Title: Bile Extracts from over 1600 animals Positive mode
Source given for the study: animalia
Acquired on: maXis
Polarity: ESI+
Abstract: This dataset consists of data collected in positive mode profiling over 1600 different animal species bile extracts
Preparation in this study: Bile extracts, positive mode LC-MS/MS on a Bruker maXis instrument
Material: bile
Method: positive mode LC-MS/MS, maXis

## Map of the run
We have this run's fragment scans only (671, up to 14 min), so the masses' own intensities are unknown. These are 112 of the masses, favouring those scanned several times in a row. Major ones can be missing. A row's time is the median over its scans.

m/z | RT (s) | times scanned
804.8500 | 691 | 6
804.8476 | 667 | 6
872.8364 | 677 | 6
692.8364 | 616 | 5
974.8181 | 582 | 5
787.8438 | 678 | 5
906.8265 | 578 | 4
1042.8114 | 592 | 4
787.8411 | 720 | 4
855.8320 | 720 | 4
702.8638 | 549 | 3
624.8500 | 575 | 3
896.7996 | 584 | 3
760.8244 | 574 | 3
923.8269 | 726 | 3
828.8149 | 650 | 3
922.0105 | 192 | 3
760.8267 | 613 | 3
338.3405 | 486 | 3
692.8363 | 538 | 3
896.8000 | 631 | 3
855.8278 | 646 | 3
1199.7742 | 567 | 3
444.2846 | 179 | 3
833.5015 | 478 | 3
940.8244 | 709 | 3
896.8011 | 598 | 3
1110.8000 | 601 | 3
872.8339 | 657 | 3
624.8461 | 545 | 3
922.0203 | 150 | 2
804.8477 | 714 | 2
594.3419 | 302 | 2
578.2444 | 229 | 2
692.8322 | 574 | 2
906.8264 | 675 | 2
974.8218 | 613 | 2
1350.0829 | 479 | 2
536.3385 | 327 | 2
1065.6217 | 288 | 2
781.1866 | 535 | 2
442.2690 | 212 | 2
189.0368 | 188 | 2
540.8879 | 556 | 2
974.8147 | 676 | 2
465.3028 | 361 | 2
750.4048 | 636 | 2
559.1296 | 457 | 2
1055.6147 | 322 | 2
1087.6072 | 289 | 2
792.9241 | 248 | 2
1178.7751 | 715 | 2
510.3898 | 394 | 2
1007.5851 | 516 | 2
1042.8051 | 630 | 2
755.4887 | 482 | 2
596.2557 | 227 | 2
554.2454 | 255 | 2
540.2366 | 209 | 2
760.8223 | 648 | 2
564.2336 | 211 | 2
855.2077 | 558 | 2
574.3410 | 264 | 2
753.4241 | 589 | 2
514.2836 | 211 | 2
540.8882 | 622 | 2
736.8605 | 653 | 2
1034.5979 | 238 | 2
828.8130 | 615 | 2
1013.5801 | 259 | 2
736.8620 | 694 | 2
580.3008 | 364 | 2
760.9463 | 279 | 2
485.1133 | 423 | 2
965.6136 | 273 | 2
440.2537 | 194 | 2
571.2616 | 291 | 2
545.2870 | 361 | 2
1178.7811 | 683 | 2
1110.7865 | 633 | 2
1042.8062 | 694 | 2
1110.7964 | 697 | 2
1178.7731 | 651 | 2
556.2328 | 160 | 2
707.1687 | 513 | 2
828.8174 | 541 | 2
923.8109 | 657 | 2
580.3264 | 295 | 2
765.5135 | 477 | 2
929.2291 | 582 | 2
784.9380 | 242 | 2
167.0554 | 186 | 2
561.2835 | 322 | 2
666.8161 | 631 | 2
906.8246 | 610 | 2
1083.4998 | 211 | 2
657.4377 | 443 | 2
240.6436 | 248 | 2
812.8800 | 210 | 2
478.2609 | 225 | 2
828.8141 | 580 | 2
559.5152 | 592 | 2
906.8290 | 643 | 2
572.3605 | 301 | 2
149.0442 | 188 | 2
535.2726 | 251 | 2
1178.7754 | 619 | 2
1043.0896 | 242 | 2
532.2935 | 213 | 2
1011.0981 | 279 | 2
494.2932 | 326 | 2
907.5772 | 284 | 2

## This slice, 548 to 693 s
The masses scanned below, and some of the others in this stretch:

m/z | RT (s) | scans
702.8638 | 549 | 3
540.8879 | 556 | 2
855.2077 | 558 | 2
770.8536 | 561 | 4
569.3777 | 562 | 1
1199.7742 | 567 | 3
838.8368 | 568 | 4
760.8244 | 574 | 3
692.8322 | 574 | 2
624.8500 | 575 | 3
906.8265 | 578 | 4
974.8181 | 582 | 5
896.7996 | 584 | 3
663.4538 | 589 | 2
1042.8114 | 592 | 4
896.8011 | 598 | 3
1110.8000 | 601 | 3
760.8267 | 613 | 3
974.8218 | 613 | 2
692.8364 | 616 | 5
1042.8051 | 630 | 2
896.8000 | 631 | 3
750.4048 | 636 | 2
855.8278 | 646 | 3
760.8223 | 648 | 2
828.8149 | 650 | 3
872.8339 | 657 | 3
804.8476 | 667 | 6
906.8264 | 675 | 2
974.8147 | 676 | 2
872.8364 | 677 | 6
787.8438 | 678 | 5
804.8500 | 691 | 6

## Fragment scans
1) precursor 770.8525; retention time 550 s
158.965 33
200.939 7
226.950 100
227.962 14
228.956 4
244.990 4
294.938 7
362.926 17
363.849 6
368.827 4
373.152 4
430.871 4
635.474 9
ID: Likely salt cluster ion. Estimated probability 0.90.

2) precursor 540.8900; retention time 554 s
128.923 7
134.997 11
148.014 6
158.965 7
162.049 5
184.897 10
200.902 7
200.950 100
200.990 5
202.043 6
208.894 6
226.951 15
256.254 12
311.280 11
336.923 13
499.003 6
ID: Likely inorganic or metal-containing ion. Estimated probability 0.80.

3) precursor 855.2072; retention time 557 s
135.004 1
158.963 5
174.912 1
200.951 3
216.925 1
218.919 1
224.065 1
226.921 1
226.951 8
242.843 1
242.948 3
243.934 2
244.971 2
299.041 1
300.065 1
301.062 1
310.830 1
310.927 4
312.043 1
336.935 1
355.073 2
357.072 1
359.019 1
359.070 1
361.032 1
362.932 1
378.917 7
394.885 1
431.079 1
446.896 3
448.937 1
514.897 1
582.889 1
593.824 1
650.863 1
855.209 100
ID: Tentative composition C42H40NaO18+. A better scan would help confirm this.

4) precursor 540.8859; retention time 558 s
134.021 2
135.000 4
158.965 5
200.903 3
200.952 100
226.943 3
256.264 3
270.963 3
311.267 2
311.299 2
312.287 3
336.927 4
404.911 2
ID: Likely inorganic or metal-containing ion. Estimated probability 0.80.

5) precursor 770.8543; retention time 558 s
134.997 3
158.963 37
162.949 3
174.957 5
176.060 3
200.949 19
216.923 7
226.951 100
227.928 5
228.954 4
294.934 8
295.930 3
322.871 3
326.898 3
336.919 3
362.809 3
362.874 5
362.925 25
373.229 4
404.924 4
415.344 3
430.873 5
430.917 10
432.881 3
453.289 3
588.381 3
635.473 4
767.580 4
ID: Likely salt cluster ion. Estimated probability 0.90.

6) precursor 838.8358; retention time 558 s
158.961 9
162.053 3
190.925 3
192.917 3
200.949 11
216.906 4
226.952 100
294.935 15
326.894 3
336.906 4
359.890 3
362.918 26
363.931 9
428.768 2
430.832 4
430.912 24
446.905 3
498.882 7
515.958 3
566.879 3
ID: Likely salt cluster ion. Estimated probability 0.76.

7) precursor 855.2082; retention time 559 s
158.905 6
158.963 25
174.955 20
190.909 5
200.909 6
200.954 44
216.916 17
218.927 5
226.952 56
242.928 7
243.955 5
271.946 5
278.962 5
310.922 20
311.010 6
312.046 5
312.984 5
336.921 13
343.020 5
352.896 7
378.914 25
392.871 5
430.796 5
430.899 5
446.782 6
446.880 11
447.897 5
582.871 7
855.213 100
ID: Tentative composition C42H40NaO18+. A better scan would help confirm this. Much of the strong signal is not assigned to this ion.

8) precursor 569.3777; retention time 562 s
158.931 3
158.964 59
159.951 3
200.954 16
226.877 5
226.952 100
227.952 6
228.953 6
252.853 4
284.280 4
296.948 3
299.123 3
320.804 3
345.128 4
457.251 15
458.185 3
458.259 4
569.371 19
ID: Tentative composition C33H54NaO6+. This ion alone may not settle the call. Much of the strong signal is not assigned to this ion.

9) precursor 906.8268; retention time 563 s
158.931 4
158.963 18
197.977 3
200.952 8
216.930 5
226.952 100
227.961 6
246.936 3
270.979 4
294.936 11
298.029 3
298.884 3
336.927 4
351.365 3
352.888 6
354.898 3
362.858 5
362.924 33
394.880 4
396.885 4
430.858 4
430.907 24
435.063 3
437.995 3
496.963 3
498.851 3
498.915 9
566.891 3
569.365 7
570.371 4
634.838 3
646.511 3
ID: Likely salt cluster ion. A better scan would help confirm this. Estimated probability 0.88.

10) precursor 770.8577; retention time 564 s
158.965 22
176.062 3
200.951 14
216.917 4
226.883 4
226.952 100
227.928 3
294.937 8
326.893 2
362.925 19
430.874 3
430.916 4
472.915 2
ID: Probably not a sample metabolite as such: salt cluster ion, C11H7O18F6Na10+. Estimated probability 0.90.

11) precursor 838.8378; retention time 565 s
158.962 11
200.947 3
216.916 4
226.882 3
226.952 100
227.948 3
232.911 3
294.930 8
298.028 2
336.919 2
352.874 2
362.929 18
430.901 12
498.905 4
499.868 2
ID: Likely salt cluster ion. Estimated probability 0.89.

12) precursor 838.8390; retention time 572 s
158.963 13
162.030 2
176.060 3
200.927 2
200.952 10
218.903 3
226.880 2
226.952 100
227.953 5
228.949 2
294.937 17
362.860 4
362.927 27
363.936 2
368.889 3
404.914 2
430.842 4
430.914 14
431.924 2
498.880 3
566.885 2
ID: Likely salt cluster ion. Estimated probability 0.89.

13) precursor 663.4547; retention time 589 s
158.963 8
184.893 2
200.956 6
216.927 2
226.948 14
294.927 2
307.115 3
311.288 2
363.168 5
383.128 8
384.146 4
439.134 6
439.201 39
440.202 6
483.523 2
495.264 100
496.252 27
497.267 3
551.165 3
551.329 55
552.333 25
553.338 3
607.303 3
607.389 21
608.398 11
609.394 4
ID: Formula C42H63O4P, ion [M+H]+. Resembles Tris(2,4-di-tert-butylphenyl)phosphate (CC(C)(C)c1ccc(OP(=O)(Oc2ccc(C(C)(C)C)cc2C(C)(C)C)Oc2ccc(C(C)(C)C)cc2C(C)(C)C)c(C(C)(C)C)c1) but not peak for peak; possibly an isomer.
Assigned peaks: 439.201 = C26H32O4P+; 495.264 = C30H40O4P+; 551.329 = C34H48O4P+; 607.389 = C38H56O4P+ loss of C4H8

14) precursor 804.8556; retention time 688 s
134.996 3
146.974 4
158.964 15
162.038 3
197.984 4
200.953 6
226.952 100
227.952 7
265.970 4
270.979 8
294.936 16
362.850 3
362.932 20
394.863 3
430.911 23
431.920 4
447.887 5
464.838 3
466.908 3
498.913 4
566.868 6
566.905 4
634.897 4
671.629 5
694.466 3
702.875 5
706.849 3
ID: Probably not a sample metabolite as such: salt cluster ion, C12H22O21S2Na7K2+. Estimated probability 0.56.

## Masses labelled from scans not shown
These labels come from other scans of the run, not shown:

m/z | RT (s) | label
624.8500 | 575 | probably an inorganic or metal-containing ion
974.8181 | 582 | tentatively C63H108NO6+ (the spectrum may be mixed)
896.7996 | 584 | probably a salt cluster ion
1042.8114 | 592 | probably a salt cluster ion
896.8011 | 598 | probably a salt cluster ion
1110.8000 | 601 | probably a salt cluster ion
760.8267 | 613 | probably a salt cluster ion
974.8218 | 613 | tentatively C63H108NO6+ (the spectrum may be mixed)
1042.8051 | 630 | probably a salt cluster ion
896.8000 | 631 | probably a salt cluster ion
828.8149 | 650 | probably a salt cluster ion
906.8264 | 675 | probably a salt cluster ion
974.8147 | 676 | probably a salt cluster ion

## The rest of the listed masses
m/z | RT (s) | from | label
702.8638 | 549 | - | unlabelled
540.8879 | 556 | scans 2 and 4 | probably an inorganic or metal-containing ion
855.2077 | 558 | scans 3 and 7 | tentatively C42H40NaO18+
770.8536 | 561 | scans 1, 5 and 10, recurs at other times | probably a salt cluster ion (perhaps background, or a peak's tail)
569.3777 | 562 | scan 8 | tentatively C33H54NaO6+ (the spectrum may be mixed)
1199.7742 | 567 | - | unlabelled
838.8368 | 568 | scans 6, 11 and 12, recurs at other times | probably a salt cluster ion (perhaps background, or a peak's tail)
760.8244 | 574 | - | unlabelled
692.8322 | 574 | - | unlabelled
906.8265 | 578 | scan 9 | probably a salt cluster ion
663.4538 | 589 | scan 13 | tentatively Tris(2,4-di-tert-butylphenyl)phosphate or an isomer, C42H63O4P [M+H]+, usually a lab contaminant
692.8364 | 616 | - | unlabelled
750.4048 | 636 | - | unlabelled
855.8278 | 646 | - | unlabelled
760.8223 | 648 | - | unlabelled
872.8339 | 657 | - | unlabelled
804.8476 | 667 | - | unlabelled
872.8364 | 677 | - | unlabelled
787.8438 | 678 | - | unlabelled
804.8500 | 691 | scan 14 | probably a salt cluster ion